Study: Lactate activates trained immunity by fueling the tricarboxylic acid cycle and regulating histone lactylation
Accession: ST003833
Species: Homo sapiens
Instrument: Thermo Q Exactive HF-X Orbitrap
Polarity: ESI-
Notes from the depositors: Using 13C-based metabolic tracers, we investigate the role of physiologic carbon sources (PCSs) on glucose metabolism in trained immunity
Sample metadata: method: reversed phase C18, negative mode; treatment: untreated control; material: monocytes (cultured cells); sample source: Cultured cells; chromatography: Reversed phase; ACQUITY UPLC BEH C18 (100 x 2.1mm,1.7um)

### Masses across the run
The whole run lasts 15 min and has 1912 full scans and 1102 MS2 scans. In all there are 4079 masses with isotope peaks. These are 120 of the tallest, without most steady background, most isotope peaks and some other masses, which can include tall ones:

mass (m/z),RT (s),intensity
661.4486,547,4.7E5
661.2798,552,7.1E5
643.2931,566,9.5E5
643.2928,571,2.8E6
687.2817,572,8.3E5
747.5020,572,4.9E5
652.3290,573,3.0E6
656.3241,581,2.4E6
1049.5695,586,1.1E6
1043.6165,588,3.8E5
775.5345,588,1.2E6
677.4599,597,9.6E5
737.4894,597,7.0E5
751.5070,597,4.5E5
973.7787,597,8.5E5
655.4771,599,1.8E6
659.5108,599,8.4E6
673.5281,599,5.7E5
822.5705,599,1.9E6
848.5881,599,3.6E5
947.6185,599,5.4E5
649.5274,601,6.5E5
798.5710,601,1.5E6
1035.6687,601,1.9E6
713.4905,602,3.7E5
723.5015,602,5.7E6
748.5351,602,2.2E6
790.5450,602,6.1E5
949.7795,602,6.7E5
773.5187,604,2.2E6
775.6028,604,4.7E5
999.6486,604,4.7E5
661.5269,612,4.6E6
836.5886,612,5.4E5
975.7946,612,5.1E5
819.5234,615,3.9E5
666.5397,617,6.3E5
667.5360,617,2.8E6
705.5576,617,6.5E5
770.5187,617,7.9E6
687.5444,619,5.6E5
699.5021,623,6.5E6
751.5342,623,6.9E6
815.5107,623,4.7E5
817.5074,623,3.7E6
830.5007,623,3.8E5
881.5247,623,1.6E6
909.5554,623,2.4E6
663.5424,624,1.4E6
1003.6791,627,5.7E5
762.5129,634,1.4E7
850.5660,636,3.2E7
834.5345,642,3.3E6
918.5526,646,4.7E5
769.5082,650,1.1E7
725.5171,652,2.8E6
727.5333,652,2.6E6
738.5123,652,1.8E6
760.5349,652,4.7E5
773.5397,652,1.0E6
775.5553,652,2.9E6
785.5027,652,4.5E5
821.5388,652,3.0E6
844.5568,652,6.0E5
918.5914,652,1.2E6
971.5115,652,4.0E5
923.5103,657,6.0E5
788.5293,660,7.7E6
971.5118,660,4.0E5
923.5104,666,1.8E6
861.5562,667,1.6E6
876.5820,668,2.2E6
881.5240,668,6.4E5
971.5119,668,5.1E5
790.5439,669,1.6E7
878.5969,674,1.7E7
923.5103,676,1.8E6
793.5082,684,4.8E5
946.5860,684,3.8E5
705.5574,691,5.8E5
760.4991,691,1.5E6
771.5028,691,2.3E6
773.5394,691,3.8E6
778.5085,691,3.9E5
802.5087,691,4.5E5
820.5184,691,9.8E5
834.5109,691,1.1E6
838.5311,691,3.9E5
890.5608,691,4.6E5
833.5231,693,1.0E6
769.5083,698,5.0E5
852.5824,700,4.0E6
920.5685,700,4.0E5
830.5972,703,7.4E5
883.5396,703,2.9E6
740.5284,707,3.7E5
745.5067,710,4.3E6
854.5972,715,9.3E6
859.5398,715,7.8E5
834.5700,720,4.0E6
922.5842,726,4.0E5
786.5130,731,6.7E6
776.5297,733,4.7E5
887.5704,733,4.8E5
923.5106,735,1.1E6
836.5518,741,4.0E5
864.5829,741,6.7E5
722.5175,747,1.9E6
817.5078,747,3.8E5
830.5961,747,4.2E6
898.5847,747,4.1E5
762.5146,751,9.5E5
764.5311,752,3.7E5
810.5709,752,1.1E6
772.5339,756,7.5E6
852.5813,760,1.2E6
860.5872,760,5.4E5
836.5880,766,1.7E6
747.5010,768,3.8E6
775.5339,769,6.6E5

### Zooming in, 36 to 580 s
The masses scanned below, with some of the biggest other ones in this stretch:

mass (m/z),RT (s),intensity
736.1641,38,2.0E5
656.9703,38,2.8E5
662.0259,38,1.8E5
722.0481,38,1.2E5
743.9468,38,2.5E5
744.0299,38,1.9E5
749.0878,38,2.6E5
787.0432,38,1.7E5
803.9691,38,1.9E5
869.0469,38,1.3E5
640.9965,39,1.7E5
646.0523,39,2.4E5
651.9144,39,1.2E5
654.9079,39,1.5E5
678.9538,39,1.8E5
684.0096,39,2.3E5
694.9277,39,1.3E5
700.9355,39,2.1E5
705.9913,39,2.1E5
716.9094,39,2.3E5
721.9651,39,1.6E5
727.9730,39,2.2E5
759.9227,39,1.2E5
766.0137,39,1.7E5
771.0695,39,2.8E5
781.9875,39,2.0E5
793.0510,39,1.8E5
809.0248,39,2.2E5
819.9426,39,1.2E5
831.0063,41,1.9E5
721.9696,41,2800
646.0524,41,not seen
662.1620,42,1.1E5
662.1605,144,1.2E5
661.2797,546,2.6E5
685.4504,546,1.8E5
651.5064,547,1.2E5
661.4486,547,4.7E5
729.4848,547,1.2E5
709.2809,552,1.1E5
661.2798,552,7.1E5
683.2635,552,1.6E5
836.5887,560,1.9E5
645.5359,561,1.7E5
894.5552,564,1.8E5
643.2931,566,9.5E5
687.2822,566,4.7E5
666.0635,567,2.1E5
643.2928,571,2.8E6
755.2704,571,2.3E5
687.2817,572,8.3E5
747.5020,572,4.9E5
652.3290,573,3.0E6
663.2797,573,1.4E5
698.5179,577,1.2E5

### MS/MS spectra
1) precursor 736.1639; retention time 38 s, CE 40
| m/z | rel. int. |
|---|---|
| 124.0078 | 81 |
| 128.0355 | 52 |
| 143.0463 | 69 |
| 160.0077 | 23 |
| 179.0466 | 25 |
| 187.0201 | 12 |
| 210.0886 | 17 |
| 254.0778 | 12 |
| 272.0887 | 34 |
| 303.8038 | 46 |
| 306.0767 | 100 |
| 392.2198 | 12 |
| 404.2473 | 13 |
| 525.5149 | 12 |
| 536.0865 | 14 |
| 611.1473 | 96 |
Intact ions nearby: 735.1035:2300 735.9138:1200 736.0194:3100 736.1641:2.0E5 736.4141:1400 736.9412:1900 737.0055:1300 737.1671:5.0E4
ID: Formula: undetermined. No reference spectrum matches.

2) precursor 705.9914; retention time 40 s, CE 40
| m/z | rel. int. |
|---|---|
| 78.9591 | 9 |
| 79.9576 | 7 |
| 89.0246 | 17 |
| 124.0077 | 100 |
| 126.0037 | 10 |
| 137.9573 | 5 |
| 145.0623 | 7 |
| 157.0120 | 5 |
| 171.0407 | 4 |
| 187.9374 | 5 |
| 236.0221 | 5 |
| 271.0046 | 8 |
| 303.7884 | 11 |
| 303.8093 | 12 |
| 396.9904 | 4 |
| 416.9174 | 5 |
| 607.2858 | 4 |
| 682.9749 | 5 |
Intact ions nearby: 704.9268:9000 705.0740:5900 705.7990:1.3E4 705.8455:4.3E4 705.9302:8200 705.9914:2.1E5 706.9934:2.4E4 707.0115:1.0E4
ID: Formula: undetermined. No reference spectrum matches.

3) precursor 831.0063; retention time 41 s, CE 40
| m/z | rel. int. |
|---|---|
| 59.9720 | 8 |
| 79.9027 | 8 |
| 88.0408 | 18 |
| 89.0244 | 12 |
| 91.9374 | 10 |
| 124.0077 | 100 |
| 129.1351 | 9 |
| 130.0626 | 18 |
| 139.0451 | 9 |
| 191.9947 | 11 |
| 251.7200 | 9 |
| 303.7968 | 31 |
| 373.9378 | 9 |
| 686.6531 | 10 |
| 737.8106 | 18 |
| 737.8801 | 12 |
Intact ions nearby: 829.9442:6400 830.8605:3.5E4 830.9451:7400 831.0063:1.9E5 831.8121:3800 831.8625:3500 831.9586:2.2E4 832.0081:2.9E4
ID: Formula: undetermined. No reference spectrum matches.

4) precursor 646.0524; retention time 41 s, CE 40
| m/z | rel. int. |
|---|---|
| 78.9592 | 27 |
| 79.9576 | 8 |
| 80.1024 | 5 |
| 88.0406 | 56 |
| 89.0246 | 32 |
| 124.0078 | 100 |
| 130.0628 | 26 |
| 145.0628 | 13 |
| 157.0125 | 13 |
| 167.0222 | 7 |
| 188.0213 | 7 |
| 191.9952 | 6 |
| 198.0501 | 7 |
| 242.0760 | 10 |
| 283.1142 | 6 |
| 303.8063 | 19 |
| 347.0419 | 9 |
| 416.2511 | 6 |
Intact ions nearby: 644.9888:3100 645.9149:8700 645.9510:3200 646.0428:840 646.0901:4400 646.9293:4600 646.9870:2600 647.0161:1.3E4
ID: Formula: undetermined. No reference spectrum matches.

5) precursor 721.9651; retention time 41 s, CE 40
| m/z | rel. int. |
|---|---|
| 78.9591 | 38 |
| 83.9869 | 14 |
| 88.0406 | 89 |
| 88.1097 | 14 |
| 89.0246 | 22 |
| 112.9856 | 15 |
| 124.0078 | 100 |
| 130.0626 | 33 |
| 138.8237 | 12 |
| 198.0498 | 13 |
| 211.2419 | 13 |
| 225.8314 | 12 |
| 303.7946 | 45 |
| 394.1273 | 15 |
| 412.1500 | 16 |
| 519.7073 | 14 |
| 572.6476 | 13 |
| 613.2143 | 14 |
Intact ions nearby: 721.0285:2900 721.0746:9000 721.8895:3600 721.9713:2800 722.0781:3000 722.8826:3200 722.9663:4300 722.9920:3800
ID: Formula: undetermined. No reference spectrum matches. The spectrum may be mixed.

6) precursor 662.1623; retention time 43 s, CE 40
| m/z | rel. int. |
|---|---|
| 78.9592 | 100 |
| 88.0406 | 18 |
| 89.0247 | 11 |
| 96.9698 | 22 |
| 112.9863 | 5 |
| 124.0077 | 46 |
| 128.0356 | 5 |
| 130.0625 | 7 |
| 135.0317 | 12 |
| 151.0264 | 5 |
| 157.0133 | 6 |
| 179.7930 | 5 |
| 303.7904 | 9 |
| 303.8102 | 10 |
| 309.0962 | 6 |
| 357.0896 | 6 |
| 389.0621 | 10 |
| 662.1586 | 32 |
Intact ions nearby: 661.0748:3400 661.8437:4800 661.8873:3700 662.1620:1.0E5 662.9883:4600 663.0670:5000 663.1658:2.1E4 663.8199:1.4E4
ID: The ion is best explained as C25H28ClF3N7O9-.
Peaks:
78.9592 = CClO2-
88.0406 = C3H6NO2-
89.0247 = C3H5O3-
96.9698 = CH2ClO3-
112.9863 = C2F3O2-
128.0356 = C5H6NO3-
130.0625 = C4H8N3O2-
151.0264 = C5H3N4O2-
662.1586 = precursor

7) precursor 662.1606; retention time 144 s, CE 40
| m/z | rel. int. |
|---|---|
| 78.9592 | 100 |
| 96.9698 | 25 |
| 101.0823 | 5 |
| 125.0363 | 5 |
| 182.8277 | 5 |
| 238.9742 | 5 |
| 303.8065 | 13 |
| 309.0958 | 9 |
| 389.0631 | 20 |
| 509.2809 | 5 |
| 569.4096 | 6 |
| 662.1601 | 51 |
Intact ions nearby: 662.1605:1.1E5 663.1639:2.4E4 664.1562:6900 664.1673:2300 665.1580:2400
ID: Formula: undetermined. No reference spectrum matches.

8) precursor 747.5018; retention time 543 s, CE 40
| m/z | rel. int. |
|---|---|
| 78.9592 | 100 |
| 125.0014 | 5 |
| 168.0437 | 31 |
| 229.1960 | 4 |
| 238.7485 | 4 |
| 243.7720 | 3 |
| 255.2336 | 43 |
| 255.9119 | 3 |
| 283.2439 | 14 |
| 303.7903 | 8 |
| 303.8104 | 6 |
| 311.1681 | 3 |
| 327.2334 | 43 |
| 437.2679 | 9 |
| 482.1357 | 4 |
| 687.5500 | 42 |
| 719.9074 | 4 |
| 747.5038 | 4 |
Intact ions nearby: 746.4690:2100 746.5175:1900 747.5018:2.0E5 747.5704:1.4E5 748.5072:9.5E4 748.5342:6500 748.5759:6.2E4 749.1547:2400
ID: Likely formula C43H73O8P ([M-H]-, ion C43H72O8P-). (p = 0.90). Class: Glycerophospholipids.
Peaks:
78.9592 = O3P-
125.0014 = C2H6O4P-
168.0437 = C8H8O4-•
229.1960 = C17H25-
255.2336 = C16H31O2-
283.2439 = C21H31-
327.2334 = C22H31O2-
437.2679 = C21H42O7P-
747.5038 = precursor
Possible structures for C43H73O8P [M-H]- (probability):
CCC=CCC=CCC=CCC=CCC=CCC=CCCC(=O)OC(COC(=O)CCCCCCCCCCCCCCC)COP(=O)(O)OCC 0.22
CCC=CCC=CCC=CCC=CCC=CCCCC(=O)OC(COC(=O)CCCCCCCC=CCCCCCCCC)COP(=O)(O)OCC 0.07
CCC=CCC=CCC=CCC=CCC=CCC=CCCC(=O)OC(COC(=O)CCCCCCCCCCCCCCCC)COP(=O)(O)OC 0.06
CCC=CCC=CCC=CCC=CCC=CCC=CCCC(=O)OCC(COP(=O)(O)OCC)OC(=O)CCCCCCCCCCCCCCC (in silico) 0.03
none of these 0.62

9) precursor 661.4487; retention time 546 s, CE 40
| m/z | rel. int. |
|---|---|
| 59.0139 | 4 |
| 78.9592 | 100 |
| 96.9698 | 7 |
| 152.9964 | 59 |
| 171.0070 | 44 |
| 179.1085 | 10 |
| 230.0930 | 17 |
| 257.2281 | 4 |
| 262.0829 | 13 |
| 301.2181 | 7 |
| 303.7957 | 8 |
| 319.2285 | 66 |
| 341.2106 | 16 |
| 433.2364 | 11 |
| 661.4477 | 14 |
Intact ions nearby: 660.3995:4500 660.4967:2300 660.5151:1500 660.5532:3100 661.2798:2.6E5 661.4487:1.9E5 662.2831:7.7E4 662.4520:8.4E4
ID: Tentative composition C35H66O9P-. (p = 0.51) The spectrum may be mixed.
Peaks:
78.9592 = O3P-
96.9698 = H2O4P-
152.9964 = C3H6O5P-
171.0070 = C3H8O6P-
179.1085 = C11H15O2-
257.2281 = C19H29-
301.2181 = C20H29O2-
319.2285 = C20H31O3-
341.2106 = C15H34O6P-
433.2364 = C21H38O7P-
661.4477 = precursor

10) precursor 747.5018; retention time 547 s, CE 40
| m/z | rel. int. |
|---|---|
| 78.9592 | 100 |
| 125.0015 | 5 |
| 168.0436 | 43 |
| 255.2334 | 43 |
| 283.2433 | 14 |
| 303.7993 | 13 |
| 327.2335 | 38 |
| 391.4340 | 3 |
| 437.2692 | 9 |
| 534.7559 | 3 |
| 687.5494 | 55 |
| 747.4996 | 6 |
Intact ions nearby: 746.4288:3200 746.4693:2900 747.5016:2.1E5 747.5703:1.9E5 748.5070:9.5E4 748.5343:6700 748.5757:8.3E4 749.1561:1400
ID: Likely formula C43H73O8P ([M-H]-, ion C43H72O8P-). (p = 0.90). Class: Glycerophospholipids.
Peaks:
78.9592 = O3P-
125.0015 = C2H6O4P-
168.0436 = C8H8O4-•
255.2334 = C16H31O2-
283.2433 = C21H31-
327.2335 = C22H31O2-
747.4996 = precursor
Possible structures for C43H73O8P [M-H]- (probability):
CCC=CCC=CCC=CCC=CCC=CCC=CCCC(=O)OC(COC(=O)CCCCCCCCCCCCCCC)COP(=O)(O)OCC 0.22
CCC=CCC=CCC=CCC=CCC=CCCCC(=O)OC(COC(=O)CCCCCCCC=CCCCCCCCC)COP(=O)(O)OCC 0.07
CCC=CCC=CCC=CCC=CCC=CCC=CCCC(=O)OC(COC(=O)CCCCCCCCCCCCCCCC)COP(=O)(O)OC 0.06
CCC=CCC=CCC=CCC=CCC=CCC=CCCC(=O)OCC(COP(=O)(O)OCC)OC(=O)CCCCCCCCCCCCCCC (in silico) 0.03
none of these 0.62

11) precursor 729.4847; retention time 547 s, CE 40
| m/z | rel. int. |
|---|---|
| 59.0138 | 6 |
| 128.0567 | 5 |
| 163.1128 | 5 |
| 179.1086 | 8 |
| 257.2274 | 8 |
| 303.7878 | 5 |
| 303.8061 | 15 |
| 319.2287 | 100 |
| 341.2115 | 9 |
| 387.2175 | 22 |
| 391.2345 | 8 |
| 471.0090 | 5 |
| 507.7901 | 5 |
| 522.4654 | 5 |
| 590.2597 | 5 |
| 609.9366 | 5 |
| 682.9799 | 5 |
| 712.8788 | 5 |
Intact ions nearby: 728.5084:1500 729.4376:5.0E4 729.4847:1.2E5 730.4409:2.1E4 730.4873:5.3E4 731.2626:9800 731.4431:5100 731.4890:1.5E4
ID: Candidate ion formulas, none certain: C39H69O12-, score 0.83. If C39H69O12-: assigned product ions: 391.2345 C19H35O8-, 387.2175 C23H31O5-, 341.2115 C22H29O3-, 319.2287 C20H31O3-, 257.2274 C19H29-, 179.1086 C11H15O2-, 163.1128 C11H15O-, 59.0138 C2H3O2-. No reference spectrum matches.

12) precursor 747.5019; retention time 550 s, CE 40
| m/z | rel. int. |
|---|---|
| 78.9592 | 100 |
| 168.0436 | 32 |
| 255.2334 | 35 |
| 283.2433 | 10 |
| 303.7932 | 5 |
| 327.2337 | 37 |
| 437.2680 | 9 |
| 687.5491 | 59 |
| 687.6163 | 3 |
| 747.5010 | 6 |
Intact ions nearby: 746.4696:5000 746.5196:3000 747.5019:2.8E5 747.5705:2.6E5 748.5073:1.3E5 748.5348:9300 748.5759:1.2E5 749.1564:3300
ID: Likely formula C43H73O8P ([M-H]-, ion C43H72O8P-). (p = 0.90). Class: Glycerophospholipids.
Peaks:
78.9592 = O3P-
168.0436 = C8H8O4-•
255.2334 = C16H31O2-
283.2433 = C21H31-
327.2337 = C22H31O2-
437.2680 = C21H42O7P-
747.5010 = precursor
Possible structures for C43H73O8P [M-H]- (probability):
CCC=CCC=CCC=CCC=CCC=CCC=CCCC(=O)OC(COC(=O)CCCCCCCCCCCCCCC)COP(=O)(O)OCC 0.22
CCC=CCC=CCC=CCC=CCC=CCCCC(=O)OC(COC(=O)CCCCCCCC=CCCCCCCCC)COP(=O)(O)OCC 0.07
CCC=CCC=CCC=CCC=CCC=CCC=CCCC(=O)OC(COC(=O)CCCCCCCCCCCCCCCC)COP(=O)(O)OC 0.06
CCC=CCC=CCC=CCC=CCC=CCC=CCCC(=O)OCC(COP(=O)(O)OCC)OC(=O)CCCCCCCCCCCCCCC (in silico) 0.03
none of these 0.62

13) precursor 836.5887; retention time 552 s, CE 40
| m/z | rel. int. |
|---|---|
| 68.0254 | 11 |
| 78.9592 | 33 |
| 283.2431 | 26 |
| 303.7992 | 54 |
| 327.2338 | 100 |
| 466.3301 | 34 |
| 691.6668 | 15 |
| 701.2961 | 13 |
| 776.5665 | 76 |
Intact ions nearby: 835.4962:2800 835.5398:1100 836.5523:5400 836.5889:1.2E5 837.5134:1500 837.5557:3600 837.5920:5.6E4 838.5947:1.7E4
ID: Lipid PC O-38:6 (C46H82NO7P, [M+HCOO]-); chains and positions are not fixed. (p = 0.90).
Peaks:
78.9592 = O3P-
283.2431 = C21H31-
327.2338 = C22H31O2-
466.3301 = C23H49NO6P-

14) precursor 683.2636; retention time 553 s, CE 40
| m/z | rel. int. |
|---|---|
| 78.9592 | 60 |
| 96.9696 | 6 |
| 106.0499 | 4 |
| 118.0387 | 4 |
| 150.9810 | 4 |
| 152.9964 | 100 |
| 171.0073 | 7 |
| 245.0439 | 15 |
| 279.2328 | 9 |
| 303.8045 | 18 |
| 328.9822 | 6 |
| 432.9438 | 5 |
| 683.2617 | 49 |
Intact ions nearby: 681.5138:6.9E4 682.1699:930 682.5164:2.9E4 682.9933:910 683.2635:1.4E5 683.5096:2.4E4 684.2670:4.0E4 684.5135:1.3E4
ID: Candidate ion formulas, none certain: C31H44N2O13P-, score 0.09. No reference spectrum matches.

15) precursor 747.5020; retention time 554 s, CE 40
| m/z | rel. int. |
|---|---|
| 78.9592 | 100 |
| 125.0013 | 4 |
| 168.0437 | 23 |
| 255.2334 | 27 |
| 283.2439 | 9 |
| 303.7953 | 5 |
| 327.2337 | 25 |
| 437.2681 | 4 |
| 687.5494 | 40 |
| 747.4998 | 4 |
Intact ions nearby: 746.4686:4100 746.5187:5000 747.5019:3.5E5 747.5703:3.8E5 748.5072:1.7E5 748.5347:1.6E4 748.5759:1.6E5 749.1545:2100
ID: Likely formula C43H73O8P ([M-H]-, ion C43H72O8P-). (p = 0.91). Class: Glycerophospholipids.
Peaks:
78.9592 = O3P-
168.0437 = C8H8O4-•
255.2334 = C16H31O2-
283.2439 = C21H31-
327.2337 = C22H31O2-
747.4998 = precursor
Possible structures for C43H73O8P [M-H]- (probability):
CCC=CCC=CCC=CCC=CCC=CCC=CCCC(=O)OC(COC(=O)CCCCCCCCCCCCCCC)COP(=O)(O)OCC 0.22
CCC=CCC=CCC=CCC=CCC=CCCCC(=O)OC(COC(=O)CCCCCCCC=CCCCCCCCC)COP(=O)(O)OCC 0.07
CCC=CCC=CCC=CCC=CCC=CCC=CCCC(=O)OC(COC(=O)CCCCCCCCCCCCCCCC)COP(=O)(O)OC 0.06
CCC=CCC=CCC=CCC=CCC=CCC=CCCC(=O)OCC(COP(=O)(O)OCC)OC(=O)CCCCCCCCCCCCCCC (in silico) 0.03
none of these 0.62

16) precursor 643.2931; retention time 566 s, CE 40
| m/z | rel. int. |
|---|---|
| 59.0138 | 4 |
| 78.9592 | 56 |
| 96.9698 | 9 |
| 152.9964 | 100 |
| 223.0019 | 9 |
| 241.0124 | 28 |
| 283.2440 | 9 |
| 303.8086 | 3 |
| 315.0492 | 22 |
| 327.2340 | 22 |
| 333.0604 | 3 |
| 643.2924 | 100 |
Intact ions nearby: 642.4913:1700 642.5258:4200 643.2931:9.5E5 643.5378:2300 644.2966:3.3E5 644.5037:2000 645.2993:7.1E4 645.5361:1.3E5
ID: LPI 22:6, C31H49O12P, [M-H]-; lysophosphatidylinositol by its class-specific fragments.
Peaks:
59.0138 = C2H3O2-
78.9592 = O3P-
96.9698 = H2O4P-
152.9964 = C3H6O5P-
223.0019 = C6H8O7P-
241.0124 = C6H10O8P-
283.2440 = C21H31-
315.0492 = C9H16O10P-
327.2340 = C22H31O2-
643.2924 = precursor

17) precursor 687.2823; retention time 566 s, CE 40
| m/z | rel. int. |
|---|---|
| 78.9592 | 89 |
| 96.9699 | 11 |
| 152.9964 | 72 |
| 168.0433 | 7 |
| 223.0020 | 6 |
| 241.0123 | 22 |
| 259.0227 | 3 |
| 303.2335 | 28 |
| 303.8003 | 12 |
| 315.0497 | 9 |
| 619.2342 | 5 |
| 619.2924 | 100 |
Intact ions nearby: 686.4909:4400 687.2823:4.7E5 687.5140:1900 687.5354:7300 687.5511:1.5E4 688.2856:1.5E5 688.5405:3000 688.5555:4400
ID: Candidate ion formulas, none certain: C32H48O14P-, score 0.70. The first would be C32H49O14P as [M-H]-. If C32H48O14P-: fragments: 619.2342 C31H40O11P-, 315.0497 C9H16O10P-, 303.2335 C20H31O2-, 241.0123 C6H10O8P-, 223.0020 C6H8O7P-, 152.9964 C3H6O5P-, 96.9699 H2O4P-, 78.9592 O3P-. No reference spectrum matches.

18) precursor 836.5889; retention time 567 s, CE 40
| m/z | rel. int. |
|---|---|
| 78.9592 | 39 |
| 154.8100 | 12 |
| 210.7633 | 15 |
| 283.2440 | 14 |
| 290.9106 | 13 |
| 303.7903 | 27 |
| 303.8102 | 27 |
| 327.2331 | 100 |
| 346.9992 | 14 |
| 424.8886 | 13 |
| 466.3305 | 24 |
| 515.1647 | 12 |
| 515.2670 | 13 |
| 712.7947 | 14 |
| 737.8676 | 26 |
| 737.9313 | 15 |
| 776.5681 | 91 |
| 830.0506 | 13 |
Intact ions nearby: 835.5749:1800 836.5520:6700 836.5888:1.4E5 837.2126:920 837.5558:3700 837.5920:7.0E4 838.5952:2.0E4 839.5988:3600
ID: Composition C47H83NO9P-; not identified further. This scan alone may not settle the call.

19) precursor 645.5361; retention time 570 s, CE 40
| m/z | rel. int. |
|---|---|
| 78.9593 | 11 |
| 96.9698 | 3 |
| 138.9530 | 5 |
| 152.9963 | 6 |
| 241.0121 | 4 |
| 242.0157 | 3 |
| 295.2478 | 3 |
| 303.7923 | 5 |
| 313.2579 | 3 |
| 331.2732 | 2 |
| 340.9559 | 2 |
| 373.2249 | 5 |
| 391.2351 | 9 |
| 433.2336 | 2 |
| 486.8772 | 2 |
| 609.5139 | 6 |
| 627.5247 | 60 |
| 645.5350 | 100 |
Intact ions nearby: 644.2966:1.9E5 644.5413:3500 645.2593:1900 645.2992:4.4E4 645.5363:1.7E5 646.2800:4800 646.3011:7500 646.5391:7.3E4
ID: Reads as inorganic or metal-containing ion. (p = 0.80)

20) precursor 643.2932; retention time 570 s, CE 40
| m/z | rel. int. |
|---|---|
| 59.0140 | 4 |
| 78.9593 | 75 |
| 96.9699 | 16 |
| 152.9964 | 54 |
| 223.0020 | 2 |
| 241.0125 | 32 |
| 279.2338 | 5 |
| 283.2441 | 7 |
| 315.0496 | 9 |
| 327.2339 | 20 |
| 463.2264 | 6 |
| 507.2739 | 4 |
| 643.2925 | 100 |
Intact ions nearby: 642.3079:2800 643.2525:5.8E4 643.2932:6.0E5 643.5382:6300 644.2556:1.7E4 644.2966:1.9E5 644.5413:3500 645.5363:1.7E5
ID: LPI 22:6, C31H49O12P, [M-H]-; lysophosphatidylinositol by its class-specific fragments. Double-bond position and branching are not determined.
Peaks:
59.0140 = C2H3O2-
78.9593 = O3P-
96.9699 = H2O4P-
152.9964 = C3H6O5P-
241.0125 = C6H10O8P-
279.2338 = C18H31O2-
283.2441 = C21H31-
315.0496 = C9H16O10P-
327.2339 = C22H31O2-
463.2264 = C25H36O6P-
507.2739 = C24H44O9P-
643.2925 = precursor

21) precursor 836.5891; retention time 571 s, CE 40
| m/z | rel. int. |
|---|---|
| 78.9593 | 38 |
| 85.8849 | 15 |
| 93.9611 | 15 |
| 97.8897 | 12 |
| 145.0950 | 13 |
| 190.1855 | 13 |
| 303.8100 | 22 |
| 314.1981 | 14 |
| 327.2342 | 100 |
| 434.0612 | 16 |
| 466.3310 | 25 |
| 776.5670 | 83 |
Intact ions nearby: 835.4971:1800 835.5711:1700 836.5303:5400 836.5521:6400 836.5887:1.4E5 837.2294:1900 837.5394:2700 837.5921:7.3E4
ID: Probably PC O-38:6, C46H82NO7P, as [M+HCOO]-. (p = 0.88).
Peaks:
78.9593 = O3P-
314.1981 = C16H28NO5-
327.2342 = C22H31O2-
466.3310 = C23H49NO6P-

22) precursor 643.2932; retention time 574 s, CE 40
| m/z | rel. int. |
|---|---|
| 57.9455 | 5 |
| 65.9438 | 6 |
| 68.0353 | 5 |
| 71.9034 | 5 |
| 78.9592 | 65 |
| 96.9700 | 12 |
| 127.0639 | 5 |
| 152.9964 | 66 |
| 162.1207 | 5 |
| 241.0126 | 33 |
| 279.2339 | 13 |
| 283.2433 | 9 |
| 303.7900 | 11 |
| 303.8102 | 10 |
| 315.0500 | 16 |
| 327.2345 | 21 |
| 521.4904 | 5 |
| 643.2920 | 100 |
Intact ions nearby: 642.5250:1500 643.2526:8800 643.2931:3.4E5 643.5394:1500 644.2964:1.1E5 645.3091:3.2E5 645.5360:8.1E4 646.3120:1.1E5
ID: Level 3: LPI 22:6 | C31H49O12P | [M-H]-.
Peaks:
78.9592 = O3P-
96.9700 = H2O4P-
152.9964 = C3H6O5P-
241.0126 = C6H10O8P-
279.2339 = C18H31O2-
283.2433 = C21H31-
315.0500 = C9H16O10P-
327.2345 = C22H31O2-
643.2920 = precursor

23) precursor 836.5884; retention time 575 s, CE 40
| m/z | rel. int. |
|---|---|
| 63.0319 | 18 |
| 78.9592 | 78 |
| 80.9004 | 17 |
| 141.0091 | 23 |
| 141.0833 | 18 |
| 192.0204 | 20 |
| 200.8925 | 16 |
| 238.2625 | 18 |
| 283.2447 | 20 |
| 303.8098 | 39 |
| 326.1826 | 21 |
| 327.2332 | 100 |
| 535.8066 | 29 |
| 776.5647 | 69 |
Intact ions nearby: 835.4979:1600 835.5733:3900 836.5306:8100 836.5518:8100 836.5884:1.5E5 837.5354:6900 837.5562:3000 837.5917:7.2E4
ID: A weak lead: PC O-38:6, C46H82NO7P, [M+HCOO]-. This scan alone may not settle the call. (p = 0.64).
Peaks:
78.9592 = O3P-
283.2447 = C21H31-
327.2332 = C22H31O2-
776.5647 = C45H79NO7P- (loss of C2H4O2)

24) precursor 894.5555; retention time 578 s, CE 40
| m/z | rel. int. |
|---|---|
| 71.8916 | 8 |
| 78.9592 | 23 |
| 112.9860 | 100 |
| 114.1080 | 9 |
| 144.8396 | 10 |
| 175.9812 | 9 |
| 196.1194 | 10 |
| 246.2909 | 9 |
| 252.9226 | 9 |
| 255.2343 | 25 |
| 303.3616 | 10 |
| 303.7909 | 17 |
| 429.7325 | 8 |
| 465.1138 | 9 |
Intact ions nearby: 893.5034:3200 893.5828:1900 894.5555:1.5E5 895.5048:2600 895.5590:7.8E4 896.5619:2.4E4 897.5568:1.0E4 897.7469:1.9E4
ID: Tentative composition C48H81NO12P-. Some main peaks are unassigned, so the spectrum may be mixed.

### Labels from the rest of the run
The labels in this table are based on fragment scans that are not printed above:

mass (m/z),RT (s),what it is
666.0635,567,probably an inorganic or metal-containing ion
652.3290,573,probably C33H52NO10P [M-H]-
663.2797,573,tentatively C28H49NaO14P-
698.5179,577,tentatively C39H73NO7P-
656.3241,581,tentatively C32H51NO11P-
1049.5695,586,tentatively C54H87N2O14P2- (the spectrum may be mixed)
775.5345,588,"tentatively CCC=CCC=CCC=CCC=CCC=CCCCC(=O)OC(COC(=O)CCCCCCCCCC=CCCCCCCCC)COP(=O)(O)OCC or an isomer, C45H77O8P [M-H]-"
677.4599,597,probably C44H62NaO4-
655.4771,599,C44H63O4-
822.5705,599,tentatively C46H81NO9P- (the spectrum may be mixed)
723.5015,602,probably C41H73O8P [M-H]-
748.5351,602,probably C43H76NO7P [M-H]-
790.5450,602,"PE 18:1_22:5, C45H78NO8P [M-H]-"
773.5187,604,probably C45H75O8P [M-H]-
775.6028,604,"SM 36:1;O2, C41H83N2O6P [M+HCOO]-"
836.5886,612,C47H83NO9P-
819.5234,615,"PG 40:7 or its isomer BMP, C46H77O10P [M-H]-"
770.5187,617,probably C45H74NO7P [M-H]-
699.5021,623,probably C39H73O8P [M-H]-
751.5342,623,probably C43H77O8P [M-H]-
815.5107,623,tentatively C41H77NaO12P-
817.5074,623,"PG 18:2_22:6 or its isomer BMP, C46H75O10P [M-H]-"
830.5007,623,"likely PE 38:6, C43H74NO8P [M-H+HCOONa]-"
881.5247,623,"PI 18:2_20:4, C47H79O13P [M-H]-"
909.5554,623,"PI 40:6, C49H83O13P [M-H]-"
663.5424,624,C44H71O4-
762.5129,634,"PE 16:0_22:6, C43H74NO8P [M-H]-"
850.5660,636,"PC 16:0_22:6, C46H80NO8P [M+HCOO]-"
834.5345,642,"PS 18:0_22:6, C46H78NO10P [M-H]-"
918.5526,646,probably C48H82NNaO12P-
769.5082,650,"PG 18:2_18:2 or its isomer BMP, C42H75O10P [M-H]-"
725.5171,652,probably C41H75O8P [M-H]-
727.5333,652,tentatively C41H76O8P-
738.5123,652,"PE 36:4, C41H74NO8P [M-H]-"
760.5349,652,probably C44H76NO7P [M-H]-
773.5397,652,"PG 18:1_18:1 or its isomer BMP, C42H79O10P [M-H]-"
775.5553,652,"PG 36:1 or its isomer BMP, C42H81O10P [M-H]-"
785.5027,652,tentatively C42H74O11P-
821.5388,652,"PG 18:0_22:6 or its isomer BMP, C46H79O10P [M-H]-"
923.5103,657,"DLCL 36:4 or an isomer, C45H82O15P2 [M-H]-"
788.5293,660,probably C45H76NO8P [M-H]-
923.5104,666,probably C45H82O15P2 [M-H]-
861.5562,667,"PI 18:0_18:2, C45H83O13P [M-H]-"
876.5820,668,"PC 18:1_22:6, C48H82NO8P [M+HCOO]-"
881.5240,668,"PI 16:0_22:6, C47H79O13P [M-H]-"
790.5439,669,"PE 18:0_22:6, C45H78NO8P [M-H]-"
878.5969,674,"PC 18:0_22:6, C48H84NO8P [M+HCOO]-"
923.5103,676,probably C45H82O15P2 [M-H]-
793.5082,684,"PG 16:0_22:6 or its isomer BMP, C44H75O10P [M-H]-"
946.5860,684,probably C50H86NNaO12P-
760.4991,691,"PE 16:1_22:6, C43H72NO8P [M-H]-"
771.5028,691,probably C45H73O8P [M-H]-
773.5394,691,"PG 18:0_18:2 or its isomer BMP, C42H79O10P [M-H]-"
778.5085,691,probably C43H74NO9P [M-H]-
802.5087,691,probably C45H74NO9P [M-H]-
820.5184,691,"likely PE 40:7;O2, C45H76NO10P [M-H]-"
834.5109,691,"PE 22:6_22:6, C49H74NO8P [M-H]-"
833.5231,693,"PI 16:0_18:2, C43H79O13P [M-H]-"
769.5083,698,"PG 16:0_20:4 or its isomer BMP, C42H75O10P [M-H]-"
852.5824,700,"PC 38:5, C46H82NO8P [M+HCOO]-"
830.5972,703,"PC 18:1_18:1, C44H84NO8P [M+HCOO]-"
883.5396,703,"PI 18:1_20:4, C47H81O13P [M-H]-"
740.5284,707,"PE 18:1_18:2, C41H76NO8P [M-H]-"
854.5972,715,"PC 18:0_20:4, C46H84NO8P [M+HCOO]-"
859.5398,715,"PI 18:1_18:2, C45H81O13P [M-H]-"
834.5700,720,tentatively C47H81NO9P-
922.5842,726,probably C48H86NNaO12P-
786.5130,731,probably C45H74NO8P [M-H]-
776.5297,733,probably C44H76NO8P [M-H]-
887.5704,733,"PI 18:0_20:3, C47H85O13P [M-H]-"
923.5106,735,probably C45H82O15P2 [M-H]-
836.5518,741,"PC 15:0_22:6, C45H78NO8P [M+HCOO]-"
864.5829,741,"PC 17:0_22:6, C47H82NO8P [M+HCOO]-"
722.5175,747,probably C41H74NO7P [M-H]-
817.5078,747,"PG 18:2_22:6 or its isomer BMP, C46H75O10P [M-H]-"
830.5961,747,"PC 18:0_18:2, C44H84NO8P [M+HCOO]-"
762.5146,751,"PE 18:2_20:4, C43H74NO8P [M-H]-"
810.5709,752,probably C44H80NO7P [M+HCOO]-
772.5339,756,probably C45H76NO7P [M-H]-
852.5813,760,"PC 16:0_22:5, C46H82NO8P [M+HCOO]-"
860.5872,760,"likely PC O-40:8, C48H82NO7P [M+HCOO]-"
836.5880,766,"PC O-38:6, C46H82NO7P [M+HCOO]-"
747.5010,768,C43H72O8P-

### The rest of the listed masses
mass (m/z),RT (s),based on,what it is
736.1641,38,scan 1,not assigned
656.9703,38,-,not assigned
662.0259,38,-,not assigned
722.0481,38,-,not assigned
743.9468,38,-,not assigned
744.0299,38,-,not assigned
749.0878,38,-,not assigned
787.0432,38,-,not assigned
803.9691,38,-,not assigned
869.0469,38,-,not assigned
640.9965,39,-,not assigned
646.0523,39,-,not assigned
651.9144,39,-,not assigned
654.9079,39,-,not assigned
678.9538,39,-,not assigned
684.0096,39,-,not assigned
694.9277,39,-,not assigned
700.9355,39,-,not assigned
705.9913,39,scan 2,not assigned
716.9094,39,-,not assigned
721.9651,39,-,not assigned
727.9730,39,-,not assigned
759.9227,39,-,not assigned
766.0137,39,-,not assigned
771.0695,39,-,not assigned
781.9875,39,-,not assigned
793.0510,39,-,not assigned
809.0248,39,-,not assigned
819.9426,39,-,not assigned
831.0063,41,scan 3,not assigned
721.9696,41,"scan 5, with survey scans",probably an isotope peak of 719.9714
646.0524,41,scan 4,not assigned
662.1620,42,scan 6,C25H28ClF3N7O9-
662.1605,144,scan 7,not assigned
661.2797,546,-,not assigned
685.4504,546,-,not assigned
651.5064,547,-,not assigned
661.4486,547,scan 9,tentatively C35H66O9P- (the spectrum may be mixed)
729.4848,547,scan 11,not assigned
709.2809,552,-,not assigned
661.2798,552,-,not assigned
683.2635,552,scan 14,not assigned
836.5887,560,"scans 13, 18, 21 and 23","PC O-38:6, C46H82NO7P [M+HCOO]-"
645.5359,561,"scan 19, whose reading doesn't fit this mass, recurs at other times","not assigned (perhaps background, or a peak's tail)"
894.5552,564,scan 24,tentatively C48H81NO12P- (the spectrum may be mixed)
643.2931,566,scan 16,"LPI 22:6, C31H49O12P [M-H]-"
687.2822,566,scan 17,not assigned
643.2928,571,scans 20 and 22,"LPI 22:6, C31H49O12P [M-H]-"
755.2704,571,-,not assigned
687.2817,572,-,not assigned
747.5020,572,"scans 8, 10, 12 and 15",probably C43H73O8P [M-H]-
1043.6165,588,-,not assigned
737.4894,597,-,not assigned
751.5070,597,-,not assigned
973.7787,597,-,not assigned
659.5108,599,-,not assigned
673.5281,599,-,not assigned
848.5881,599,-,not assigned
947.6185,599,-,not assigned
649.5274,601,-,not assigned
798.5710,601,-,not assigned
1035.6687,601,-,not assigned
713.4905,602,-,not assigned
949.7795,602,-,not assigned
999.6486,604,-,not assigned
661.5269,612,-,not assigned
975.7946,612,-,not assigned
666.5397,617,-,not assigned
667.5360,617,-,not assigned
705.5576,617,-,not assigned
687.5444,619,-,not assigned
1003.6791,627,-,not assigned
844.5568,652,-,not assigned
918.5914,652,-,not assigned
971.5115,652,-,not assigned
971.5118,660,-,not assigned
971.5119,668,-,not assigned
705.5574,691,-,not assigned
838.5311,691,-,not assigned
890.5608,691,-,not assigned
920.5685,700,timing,probably [M+HCOO+HCOONa]- of the molecule that gives 852.5824 (PC 38:5)
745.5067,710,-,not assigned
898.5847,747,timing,probably [M+HCOO+HCOONa]- of the molecule that gives 830.5961 (PC 18:0_18:2)
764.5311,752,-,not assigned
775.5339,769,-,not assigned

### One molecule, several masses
- At 700 s, 2 masses probably come from one molecule, PC 38:5 (C46H82NO8P): 852.5824 [M+HCOO]- and 920.5685 [M+HCOO+HCOONa]-.
- At 747 s, 2 masses probably come from one molecule, PC 18:0_18:2 (C44H84NO8P): 830.5961 [M+HCOO]- and 898.5847 [M+HCOO+HCOONa]-.